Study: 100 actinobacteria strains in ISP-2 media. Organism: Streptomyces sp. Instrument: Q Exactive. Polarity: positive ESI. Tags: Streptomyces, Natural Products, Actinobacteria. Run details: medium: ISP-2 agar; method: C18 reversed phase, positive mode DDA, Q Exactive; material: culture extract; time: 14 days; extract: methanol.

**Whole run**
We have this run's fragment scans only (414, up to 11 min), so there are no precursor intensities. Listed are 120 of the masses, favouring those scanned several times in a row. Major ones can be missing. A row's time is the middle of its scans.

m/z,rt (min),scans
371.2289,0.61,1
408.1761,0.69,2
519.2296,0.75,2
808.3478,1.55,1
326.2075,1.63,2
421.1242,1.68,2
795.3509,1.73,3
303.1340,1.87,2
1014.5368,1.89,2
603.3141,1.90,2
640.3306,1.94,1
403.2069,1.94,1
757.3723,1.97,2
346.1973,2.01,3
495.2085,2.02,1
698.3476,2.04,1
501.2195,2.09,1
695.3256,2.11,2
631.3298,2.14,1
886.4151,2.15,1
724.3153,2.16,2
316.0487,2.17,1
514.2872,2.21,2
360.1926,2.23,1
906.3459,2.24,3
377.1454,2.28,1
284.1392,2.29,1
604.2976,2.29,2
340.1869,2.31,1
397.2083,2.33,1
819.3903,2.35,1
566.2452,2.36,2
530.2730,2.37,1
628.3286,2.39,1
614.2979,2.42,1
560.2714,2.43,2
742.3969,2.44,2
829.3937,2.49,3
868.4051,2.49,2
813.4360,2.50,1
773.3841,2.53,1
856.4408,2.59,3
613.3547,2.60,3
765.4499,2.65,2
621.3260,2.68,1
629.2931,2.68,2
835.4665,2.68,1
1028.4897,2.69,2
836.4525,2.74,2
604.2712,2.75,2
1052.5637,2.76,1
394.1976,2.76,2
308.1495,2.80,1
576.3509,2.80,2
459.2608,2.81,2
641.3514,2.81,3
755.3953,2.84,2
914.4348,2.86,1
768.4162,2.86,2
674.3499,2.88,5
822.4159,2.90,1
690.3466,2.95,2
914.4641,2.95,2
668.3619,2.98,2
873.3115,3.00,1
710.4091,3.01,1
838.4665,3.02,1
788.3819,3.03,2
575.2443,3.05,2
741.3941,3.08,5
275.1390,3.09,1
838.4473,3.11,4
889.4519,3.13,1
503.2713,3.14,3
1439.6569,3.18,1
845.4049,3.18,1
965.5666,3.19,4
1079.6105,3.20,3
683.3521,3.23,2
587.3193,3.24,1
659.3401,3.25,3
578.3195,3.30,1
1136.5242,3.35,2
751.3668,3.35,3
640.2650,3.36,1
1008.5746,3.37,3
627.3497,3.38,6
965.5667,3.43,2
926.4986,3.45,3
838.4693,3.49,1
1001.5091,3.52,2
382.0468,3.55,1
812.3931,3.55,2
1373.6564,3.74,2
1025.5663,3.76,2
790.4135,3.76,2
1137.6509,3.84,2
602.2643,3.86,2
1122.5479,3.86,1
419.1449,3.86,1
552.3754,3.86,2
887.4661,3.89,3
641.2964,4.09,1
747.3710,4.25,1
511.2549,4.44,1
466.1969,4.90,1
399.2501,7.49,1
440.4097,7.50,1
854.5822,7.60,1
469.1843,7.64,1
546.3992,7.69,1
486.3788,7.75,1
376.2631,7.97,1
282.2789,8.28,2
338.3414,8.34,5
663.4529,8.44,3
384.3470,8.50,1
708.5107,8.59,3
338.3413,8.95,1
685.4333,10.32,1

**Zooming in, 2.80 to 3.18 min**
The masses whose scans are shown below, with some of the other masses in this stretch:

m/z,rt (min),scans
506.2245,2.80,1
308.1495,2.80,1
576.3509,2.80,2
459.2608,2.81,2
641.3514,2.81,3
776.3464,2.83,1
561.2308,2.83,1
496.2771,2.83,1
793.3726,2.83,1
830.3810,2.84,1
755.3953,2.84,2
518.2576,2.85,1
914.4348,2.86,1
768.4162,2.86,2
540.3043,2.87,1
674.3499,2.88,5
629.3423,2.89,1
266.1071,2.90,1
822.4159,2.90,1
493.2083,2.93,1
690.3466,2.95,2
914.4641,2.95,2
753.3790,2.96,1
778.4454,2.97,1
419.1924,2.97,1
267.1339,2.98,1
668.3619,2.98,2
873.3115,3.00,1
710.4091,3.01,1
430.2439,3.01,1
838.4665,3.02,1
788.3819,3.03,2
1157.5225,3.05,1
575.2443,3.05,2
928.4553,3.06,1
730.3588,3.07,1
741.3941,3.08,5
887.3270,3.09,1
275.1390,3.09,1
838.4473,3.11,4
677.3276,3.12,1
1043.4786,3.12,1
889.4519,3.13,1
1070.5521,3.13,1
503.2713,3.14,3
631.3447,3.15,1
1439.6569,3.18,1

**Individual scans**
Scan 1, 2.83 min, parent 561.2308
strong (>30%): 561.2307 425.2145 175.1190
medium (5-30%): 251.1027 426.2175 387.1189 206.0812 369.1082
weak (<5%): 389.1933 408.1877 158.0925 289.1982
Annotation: Ion C25H33N6O9+, likely [M+H]+ of C25H32N6O9; structure open. Class: Carboxylic acids and derivatives.
Fragment ions:
  561.2307 = C25H33N6O9+ precursor
  425.2145 = C18H29N6O6+ loss of C7H4O3
  408.1877 = C18H26N5O6+ loss of C7H7NO3
  387.1189 = C19H19N2O7+ loss of C6H14N4O2
  369.1082 = C19H17N2O6+ loss of C6H16N4O3
  289.1982 = C11H25N6O3+
  206.0812 = C11H12NO3+
  175.1190 = C6H15N4O2+
  158.0925 = C6H12N3O2+
Candidates for C25H32N6O9 [M+H]+, with the chance of each:
  N=C(N)NCCCC(NC(=O)C(CCCNC(=O)c1cccc(O)c1O)NC(=O)c1cccc(O)c1O)C(=O)O (in silico) 0.15
  none of these 0.85

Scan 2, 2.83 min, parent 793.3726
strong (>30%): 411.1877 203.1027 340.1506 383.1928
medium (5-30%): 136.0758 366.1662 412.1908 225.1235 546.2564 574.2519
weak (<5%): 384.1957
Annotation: Ion C35H53N8O13+, likely [M+NH4]+ of C35H49N7O13; structure open.
Fragment ions:
  225.1235 = C11H17N2O3+
  203.1027 = C8H15N2O4+
  136.0758 = C8H10NO+

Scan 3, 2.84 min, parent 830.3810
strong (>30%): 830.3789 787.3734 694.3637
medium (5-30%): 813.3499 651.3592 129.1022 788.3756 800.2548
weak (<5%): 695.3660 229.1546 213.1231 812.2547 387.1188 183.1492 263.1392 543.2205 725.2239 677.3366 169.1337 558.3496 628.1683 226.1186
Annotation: Mass differences fit HNCO to 787.3734. Fragments with one fitting formula: 169.1337 C9H17N2O+.

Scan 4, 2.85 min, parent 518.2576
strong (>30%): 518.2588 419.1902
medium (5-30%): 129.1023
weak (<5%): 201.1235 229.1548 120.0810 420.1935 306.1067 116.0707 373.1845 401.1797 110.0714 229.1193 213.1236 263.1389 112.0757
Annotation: Ion C23H37N5NaO7+, likely [M+Na]+ of C23H37N5O7; structure open.
Fragment ions:
  518.2588 = C23H37N5NaO7+ precursor
  419.1902 = C18H28N4NaO6+ loss of C5H9NO
  401.1797 = C18H26N4NaO5+ loss of C5H11NO2
  373.1845 = C17H26N4NaO4+ loss of C6H11NO3
  306.1067 = C12H17N3NaO5+
  263.1389 = C14H19N2O3+
  229.1548 = C11H21N2O3+
  213.1236 = C10H17N2O3+
  201.1235 = C9H17N2O3+
  120.0810 = C8H10N+
  116.0707 = C5H10NO2+
  112.0757 = C6H10NO+
  110.0714 = C5H8N3+
Candidates for C23H37N5O7 [M+Na]+, with the chance of each:
  CC(C)CC(NC(=O)C1CCCN1C(=O)CNC(=O)C1CCC(=O)N1)C(=O)NC(C(=O)O)C(C)C (in silico) 0.06
  CCC(C)C(NC(=O)C1CCCN1C(=O)CNC(=O)C1CCC(=O)N1)C(=O)NC(C(=O)O)C(C)C (in silico) 0.06
  none of these 0.88

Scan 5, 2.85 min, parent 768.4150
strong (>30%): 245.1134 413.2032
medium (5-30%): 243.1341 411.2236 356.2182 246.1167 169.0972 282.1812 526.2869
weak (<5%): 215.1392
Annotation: Ion formula probably C35H58N7O12+.
Fragment ions:
  282.1812 = C14H24N3O3+
  215.1392 = C10H19N2O3+
  169.0972 = C8H13N2O2+

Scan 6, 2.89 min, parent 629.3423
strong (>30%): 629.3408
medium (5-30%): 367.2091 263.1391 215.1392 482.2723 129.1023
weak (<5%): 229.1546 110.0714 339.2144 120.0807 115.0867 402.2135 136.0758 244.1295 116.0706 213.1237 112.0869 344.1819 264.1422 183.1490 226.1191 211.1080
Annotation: Ion formula probably C30H45N8O7+.
Fragment ions:
  629.3408 = C30H45N8O7+ precursor
  482.2723 = C21H36N7O6+ loss of C9H9NO
  402.2135 = C20H28N5O4+
  367.2091 = C16H27N6O4+
  263.1391 = C14H19N2O3+
  229.1546 = C11H21N2O3+
  226.1191 = C10H16N3O3+
  215.1392 = C10H19N2O3+
  213.1237 = C10H17N2O3+
  211.1080 = C10H15N2O3+
  183.1490 = C10H19N2O+
  136.0758 = C8H10NO+
  120.0807 = C8H10N+
  116.0706 = C5H10NO2+
  115.0867 = C5H11N2O+
  112.0869 = C5H10N3+
  110.0714 = C5H8N3+

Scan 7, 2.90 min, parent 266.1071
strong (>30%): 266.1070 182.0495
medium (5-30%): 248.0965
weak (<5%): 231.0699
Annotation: [M+H]+ of C11H15N5OS, probably CSc1nc(NCC=C(C)CO)c2[nH]cnc2n1. Class: Imidazopyrimidines.
Fragment ions:
  266.1070 = C11H16N5OS+ precursor
  248.0965 = C11H14N5S+ loss of H2O
  231.0699 = C11H11N4S+ loss of H2O + NH3
  182.0495 = C6H8N5S+ from *Nc1nc(SC)nc2nc[nH]c12
Candidates for C11H15N5OS [M+H]+, with the chance of each:
  CSc1nc(NCC=C(C)CO)c2[nH]cnc2n1 0.80
  none of these 0.20

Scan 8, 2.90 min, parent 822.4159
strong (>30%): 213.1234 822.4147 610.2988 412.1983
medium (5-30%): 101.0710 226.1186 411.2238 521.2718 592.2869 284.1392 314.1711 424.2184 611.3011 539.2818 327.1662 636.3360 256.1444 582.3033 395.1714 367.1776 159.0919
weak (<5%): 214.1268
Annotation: Fragments with one fitting formula: 159.0919 C10H11N2+, 101.0710 C4H9N2O+.

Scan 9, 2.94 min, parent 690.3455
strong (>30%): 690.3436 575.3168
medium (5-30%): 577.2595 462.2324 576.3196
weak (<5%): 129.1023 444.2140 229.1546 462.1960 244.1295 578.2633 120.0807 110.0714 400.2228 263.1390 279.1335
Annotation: Ion formula probably C30H49N7NaO10+.
Fragment ions:
  690.3436 = C30H49N7NaO10+ precursor
  444.2140 = C23H30N3O6+
  263.1390 = C14H19N2O3+
  229.1546 = C11H21N2O3+
  120.0807 = C8H10N+
  110.0714 = C5H8N3+

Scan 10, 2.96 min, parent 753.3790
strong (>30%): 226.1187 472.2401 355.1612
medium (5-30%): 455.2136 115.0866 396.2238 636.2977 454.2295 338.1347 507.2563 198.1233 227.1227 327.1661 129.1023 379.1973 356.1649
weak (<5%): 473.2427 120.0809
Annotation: Ion C33H53N8O12+, likely [M+H]+ of C33H52N8O12; structure open.
Fragment ions:
  636.2977 = C28H42N7O10+ loss of C5H11NO2
  226.1187 = C10H16N3O3+
  198.1233 = C9H16N3O2+
  120.0809 = C8H10N+
  115.0866 = C5H11N2O+

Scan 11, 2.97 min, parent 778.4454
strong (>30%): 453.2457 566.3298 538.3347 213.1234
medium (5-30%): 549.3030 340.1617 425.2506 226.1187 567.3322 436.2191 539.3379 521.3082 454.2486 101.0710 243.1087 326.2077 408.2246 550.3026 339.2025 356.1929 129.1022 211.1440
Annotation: Tentatively CCC(C)C(NC(=O)C(CC(N)=O)NC(=O)C(CCC(N)=O)NC(=O)C1CCCN1C(=O)C(N)CC(C)C)C(=O)N1CCCC1C(=O)N1CCCC1C(=O)O or a related isomer (C36H59N9O10, [M+H]+). Class: Polypeptides.
Fragment ions:
  550.3026 = C29H44NO9+
  226.1187 = C10H16N3O3+
  213.1234 = C10H17N2O3+
  211.1440 = C11H19N2O2+
  101.0710 = C4H9N2O+
Candidates for C36H59N9O10 [M+H]+, with the chance of each:
  CCC(C)C(NC(=O)C(CC(N)=O)NC(=O)C(CCC(N)=O)NC(=O)C1CCCN1C(=O)C(N)CC(C)C)C(=O)N1CCCC1C(=O)N1CCCC1C(=O)O 0.24
  none of these 0.76

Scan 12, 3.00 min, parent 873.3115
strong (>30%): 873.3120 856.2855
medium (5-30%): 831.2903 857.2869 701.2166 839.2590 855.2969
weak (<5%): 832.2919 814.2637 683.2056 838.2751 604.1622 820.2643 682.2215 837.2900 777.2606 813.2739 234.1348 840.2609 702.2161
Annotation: Ion formula probably C38H54N6NaO12S2+. Another ion of the same compound would help confirm this.
Fragment ions:
  873.3120 = C38H54N6NaO12S2+ precursor
  856.2855 = C38H51N5NaO12S2+ loss of NH3
  831.2903 = C37H52N4NaO12S2+ loss of CH2N2
  814.2637 = C37H49N3NaO12S2+ loss of CH5N3

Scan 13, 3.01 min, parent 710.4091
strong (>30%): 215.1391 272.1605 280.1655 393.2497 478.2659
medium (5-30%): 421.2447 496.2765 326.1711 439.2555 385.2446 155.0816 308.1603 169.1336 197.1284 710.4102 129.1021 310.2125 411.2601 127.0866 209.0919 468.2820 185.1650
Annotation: Tentatively CC(C)CC(NC(=O)C(NC(=O)C1CCCN1C(=O)C(N)CCC(=O)O)C(C)C)C(=O)NCC(=O)N1CCCC1C(=O)NC(C(=O)O)C(C)C or a related isomer (C33H55N7O10, [M+H]+). Class: Polypeptides.
Fragment ions:
  710.4102 = C33H56N7O10+ precursor
  496.2765 = C23H38N5O7+
  310.2125 = C16H28N3O3+
  280.1655 = C14H22N3O3+
  215.1391 = C10H19N2O3+
  209.0919 = C10H13N2O3+
  197.1284 = C10H17N2O2+
  185.1650 = C10H21N2O+
  169.1336 = C9H17N2O+
  155.0816 = C7H11N2O2+
  127.0866 = C6H11N2O+

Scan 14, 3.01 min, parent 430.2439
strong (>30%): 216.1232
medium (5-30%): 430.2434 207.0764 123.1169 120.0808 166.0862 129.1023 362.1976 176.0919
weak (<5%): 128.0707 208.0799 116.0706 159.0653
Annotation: [M+H]+ of C21H35NO8, probably COC(=O)CCC(=O)OCCN1C(C)(C)CC(OC(=O)CCC(=O)OC)CC1(C)C. This scan alone may not settle the call.
Fragment ions:
  430.2434 = C21H36NO8+ precursor
  362.1976 = C20H28NO5+
  216.1232 = C10H18NO4+
  176.0919 = C7H14NO4+
  166.0862 = C9H12NO2+
  159.0653 = C7H11O4+ from *CCOC(=O)CCC(=O)OC
  128.0707 = C6H10NO2+
  123.1169 = C9H15+
  120.0808 = C8H10N+
  116.0706 = C5H10NO2+
Candidates for C21H35NO8 [M+H]+, with the chance of each:
  COC(=O)CCC(=O)OCCN1C(C)(C)CC(OC(=O)CCC(=O)OC)CC1(C)C 0.72
  none of these 0.28

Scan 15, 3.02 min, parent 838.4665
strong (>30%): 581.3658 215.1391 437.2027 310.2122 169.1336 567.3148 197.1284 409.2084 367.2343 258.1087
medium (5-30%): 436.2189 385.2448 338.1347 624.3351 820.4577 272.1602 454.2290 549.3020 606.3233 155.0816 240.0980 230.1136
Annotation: Tentatively CC(C)CC(NC(=O)C(NC(=O)C1CCCN1C(=O)C(CCC(=O)O)NC(=O)C(N)CCC(N)=O)C(C)C)C(=O)NCC(=O)N1CCCC1C(=O)NC(C(=O)O)C(C)C or a related isomer (C38H63N9O12, [M+H]+).
Fragment ions:
  820.4577 = C38H62N9O11+ loss of H2O
  310.2122 = C16H28N3O3+
  272.1602 = C12H22N3O4+
  215.1391 = C10H19N2O3+
  197.1284 = C10H17N2O2+
  169.1336 = C9H17N2O+
  155.0816 = C7H11N2O2+
Candidates for C38H63N9O12 [M+H]+, with the chance of each:
  CC(C)CC(NC(=O)C(NC(=O)C1CCCN1C(=O)C(CCC(=O)O)NC(=O)C(N)CCC(N)=O)C(C)C)C(=O)NCC(=O)N1CCCC1C(=O)NC(C(=O)O)C(C)C 0.30
  none of these 0.70

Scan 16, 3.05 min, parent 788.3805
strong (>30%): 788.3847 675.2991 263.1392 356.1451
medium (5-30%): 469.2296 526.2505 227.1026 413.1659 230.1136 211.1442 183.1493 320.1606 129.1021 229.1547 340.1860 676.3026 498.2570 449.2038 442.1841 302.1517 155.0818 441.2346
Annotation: Ion C37H54N7O12+, likely [M+H]+ of C37H53N7O12; structure open.
Fragment ions:
  788.3847 = C37H54N7O12+ precursor
  526.2505 = C23H36N5O9+
  340.1860 = C16H26N3O5+
  263.1392 = C14H19N2O3+
  229.1547 = C11H21N2O3+
  227.1026 = C10H15N2O4+
  211.1442 = C11H19N2O2+
  183.1493 = C10H19N2O+
  155.0818 = C7H11N2O2+
Candidates for C37H53N7O12 [M+H]+, with the chance of each:
  CCC(C)C(N)C(=O)N1CCCC1C(=O)NC(CCC(=O)O)C(=O)NC(CCC(=O)O)C(=O)NCC(=O)N1CCCC1C(=O)NC(Cc1ccccc1)C(=O)O (in silico) 0.13
  none of these 0.87

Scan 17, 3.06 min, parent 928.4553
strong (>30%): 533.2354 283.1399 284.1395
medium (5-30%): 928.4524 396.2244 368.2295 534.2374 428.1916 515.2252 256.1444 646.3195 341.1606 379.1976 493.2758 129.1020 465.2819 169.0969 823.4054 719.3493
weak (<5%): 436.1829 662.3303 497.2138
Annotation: Ion formula probably C42H62N11O13+.
Fragment ions:
  928.4524 = C42H62N11O13+ precursor
  284.1395 = C16H18N3O2+
  256.1444 = C15H18N3O+
  169.0969 = C8H13N2O2+

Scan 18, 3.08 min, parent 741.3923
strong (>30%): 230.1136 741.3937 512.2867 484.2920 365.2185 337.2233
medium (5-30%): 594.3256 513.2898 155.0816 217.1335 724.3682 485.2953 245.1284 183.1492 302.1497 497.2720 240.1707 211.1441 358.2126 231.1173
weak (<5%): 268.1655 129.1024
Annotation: Tentatively CCC(C)C(NC(=O)C1CCCN1C(=O)CNC(=O)C1CCCN1C(=O)C(N)Cc1ccccc1)C(=O)N1CCCC1C(=O)NC(CC(N)=O)C(=O)O or a related isomer (C36H52N8O9, [M+H]+).
Fragment ions:
  741.3937 = C36H53N8O9+ precursor
  724.3682 = C36H50N7O9+ loss of NH3
  358.2126 = C20H28N3O3+
  302.1497 = C16H20N3O3+
  268.1655 = C13H22N3O3+
  245.1284 = C14H17N2O2+
  240.1707 = C12H22N3O2+
  217.1335 = C13H17N2O+
  211.1441 = C11H19N2O2+
  183.1492 = C10H19N2O+
  155.0816 = C7H11N2O2+

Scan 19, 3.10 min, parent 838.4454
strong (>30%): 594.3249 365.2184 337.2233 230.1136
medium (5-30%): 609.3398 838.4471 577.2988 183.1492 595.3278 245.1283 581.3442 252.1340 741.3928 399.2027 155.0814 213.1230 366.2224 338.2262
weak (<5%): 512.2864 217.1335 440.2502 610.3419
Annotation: Tentatively CCC(C)C(NC(=O)C1CCCN1C(=O)CNC(=O)C1CCCN1C(=O)C(Cc1ccccc1)NC(=O)C1CCCN1)C(=O)N1CCCC1C(=O)NC(CC(N)=O)C(=O)O or a related isomer (C41H59N9O10, [M+H]+). Class: Peptidomimetics.
Fragment ions:
  838.4471 = C41H60N9O10+ precursor
  741.3928 = C36H53N8O9+ loss of C5H7NO
  252.1340 = C12H18N3O3+
  245.1283 = C14H17N2O2+
  230.1136 = C9H16N3O4+
  217.1335 = C13H17N2O+
  213.1230 = C10H17N2O3+
  183.1492 = C10H19N2O+
  155.0814 = C7H11N2O2+

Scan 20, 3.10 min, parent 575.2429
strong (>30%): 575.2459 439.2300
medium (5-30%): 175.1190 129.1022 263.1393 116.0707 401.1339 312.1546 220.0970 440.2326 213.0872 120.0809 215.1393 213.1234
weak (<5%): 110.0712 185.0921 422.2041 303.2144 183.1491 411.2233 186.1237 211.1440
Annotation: Fragments with one fitting formula: 120.0809 C8H10N+, 116.0707 C5H10NO2+, 110.0712 C5H8N3+.

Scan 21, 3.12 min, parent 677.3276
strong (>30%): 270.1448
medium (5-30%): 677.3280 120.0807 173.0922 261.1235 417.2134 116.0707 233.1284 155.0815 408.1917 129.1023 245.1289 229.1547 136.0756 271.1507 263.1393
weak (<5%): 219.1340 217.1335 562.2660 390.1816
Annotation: Likely NC(Cc1ccc(O)cc1)C(=O)N1CCCC1C(=O)NC(Cc1ccccc1)C(=O)N1CCCC1C(=O)NCC(=O)N1CCCC1C(=O)O or a close isomer (C35H44N6O8, [M+H]+).
Fragment ions:
  677.3280 = C35H45N6O8+ precursor
  562.2660 = C30H36N5O6+ loss of C5H9NO2
  417.2134 = C21H29N4O5+
  408.1917 = C23H26N3O4+
  390.1816 = C23H24N3O3+
  270.1448 = C12H20N3O4+
  263.1393 = C14H19N2O3+
  261.1235 = C14H17N2O3+
  245.1289 = C14H17N2O2+
  233.1284 = C13H17N2O2+
  229.1547 = C11H21N2O3+
  219.1340 = C9H19N2O4+
  217.1335 = C13H17N2O+
  173.0922 = C7H13N2O3+
  155.0815 = C7H11N2O2+
  136.0756 = C8H10NO+
  120.0807 = C8H10N+
  116.0707 = C5H10NO2+

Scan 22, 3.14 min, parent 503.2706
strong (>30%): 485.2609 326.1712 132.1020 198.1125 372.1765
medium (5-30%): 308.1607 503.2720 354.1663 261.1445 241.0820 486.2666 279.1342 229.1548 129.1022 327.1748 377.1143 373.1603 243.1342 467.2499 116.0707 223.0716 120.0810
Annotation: Ion C22H39N4O9+, likely [M+H]+ of C22H38N4O9; structure open.
Fragment ions:
  503.2720 = C22H39N4O9+ precursor
  485.2609 = C22H37N4O8+ loss of H2O
  467.2499 = C22H35N4O7+ loss of 2 H2O
  373.1603 = C16H25N2O8+ loss of C6H14N2O
  372.1765 = C16H26N3O7+ loss of C6H13NO2
  354.1663 = C16H24N3O6+ loss of C6H15NO3
  326.1712 = C15H24N3O5+ loss of C7H15NO4
  308.1607 = C15H22N3O4+ loss of C7H17NO5
  279.1342 = C14H19N2O4+
  261.1445 = C11H21N2O5+
  243.1342 = C11H19N2O4+
  241.0820 = C10H13N2O5+
  229.1548 = C11H21N2O3+
  223.0716 = C10H11N2O4+
  198.1125 = C10H16NO3+
  132.1020 = C6H14NO2+
  120.0810 = C8H10N+
  116.0707 = C5H10NO2+

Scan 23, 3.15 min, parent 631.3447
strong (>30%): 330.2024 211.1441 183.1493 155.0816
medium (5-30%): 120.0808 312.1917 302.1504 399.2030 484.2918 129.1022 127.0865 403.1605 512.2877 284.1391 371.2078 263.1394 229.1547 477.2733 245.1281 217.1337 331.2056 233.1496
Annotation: Ion C31H47N6O8+, likely [M+H]+ of C31H46N6O8; structure open. Class: Polypeptides.
Fragment ions:
  512.2877 = C27H38N5O5+ loss of C4H9NO3
  403.1605 = C19H23N4O6+
  330.2024 = C15H28N3O5+
  312.1917 = C15H26N3O4+
  302.1504 = C16H20N3O3+
  284.1391 = C16H18N3O2+
  263.1394 = C14H19N2O3+
  245.1281 = C14H17N2O2+
  233.1496 = C10H21N2O4+
  229.1547 = C11H21N2O3+
  217.1337 = C13H17N2O+
  211.1441 = C11H19N2O2+
  183.1493 = C10H19N2O+
  155.0816 = C7H11N2O2+
  127.0865 = C6H11N2O+
  120.0808 = C8H10N+

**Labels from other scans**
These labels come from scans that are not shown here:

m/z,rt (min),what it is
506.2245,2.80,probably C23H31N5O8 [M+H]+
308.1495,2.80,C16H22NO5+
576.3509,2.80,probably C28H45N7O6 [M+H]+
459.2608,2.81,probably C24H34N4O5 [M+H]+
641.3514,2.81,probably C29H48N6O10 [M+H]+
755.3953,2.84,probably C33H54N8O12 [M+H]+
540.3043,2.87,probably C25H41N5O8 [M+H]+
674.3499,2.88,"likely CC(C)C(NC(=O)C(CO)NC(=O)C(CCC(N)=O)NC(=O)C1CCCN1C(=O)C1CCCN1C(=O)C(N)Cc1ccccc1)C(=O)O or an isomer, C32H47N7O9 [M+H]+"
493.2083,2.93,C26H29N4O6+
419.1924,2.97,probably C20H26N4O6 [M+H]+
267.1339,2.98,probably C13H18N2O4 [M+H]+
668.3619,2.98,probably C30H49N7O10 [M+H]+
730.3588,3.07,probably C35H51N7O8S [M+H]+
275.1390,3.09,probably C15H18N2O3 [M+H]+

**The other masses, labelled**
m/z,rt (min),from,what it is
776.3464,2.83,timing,probably [M+H]+ of the molecule that gives 793.3726 (C35H49N7O13)
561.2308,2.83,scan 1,probably C25H32N6O9 [M+H]+
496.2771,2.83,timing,probably [M+H]+ of the molecule that gives 518.2576 (C23H37N5O7)
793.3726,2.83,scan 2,probably C35H49N7O13 [M+NH4]+
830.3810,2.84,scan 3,unlabelled
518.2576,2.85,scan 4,probably C23H37N5O7 [M+Na]+
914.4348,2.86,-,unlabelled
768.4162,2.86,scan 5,tentatively C35H58N7O12+
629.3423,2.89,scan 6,tentatively C30H45N8O7+
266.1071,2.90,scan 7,"likely CSc1nc(NCC=C(C)CO)c2[nH]cnc2n1, C11H15N5OS [M+H]+"
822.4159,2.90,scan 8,unlabelled
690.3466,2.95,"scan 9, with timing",probably [M+Na]+ of the molecule that gives 668.3619 (C30H49N7O10)
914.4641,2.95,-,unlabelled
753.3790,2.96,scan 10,probably C33H52N8O12 [M+H]+
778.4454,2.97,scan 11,"tentatively CCC(C)C(NC(=O)C(CC(N)=O)NC(=O)C(CCC(N)=O)NC(=O)C1CCCN1C(=O)C(N)CC(C)C)C(=O)N1CCCC1C(=O)N1CCCC1C(=O)O or an isomer, C36H59N9O10 [M+H]+"
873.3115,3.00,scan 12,tentatively C38H54N6NaO12S2+
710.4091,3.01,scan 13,"tentatively CC(C)CC(NC(=O)C(NC(=O)C1CCCN1C(=O)C(N)CCC(=O)O)C(C)C)C(=O)NCC(=O)N1CCCC1C(=O)NC(C(=O)O)C(C)C or an isomer, C33H55N7O10 [M+H]+"
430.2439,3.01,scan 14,"likely COC(=O)CCC(=O)OCCN1C(C)(C)CC(OC(=O)CCC(=O)OC)CC1(C)C, C21H35NO8 [M+H]+, usually a lab contaminant"
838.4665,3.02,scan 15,"tentatively CC(C)CC(NC(=O)C(NC(=O)C1CCCN1C(=O)C(CCC(=O)O)NC(=O)C(N)CCC(N)=O)C(C)C)C(=O)NCC(=O)N1CCCC1C(=O)NC(C(=O)O)C(C)C or an isomer, C38H63N9O12 [M+H]+"
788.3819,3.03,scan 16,probably C37H53N7O12 [M+H]+
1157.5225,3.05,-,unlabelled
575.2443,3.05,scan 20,unlabelled
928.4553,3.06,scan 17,tentatively C42H62N11O13+
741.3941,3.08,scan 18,"tentatively CCC(C)C(NC(=O)C1CCCN1C(=O)CNC(=O)C1CCCN1C(=O)C(N)Cc1ccccc1)C(=O)N1CCCC1C(=O)NC(CC(N)=O)C(=O)O or an isomer, C36H52N8O9 [M+H]+"
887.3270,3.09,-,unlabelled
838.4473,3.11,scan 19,"tentatively CCC(C)C(NC(=O)C1CCCN1C(=O)CNC(=O)C1CCCN1C(=O)C(Cc1ccccc1)NC(=O)C1CCCN1)C(=O)N1CCCC1C(=O)NC(CC(N)=O)C(=O)O or an isomer, C41H59N9O10 [M+H]+"
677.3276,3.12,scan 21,"likely NC(Cc1ccc(O)cc1)C(=O)N1CCCC1C(=O)NC(Cc1ccccc1)C(=O)N1CCCC1C(=O)NCC(=O)N1CCCC1C(=O)O or an isomer, C35H44N6O8 [M+H]+"
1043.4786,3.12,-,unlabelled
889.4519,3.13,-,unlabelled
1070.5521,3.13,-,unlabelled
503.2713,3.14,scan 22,probably C22H38N4O9 [M+H]+
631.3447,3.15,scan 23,probably C31H46N6O8 [M+H]+
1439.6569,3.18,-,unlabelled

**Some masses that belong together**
- At 2.83 min, 2 masses probably come from one molecule, C35H49N7O13: 793.3726 [M+NH4]+ and 776.3464 [M+H]+.
- At 2.85 min, 2 masses probably come from one molecule, C23H37N5O7: 518.2576 [M+Na]+ and 496.2771 [M+H]+.
- At 2.98 min, 2 masses probably come from one molecule, C30H49N7O10: 668.3619 [M+H]+ and 690.3466 [M+Na]+.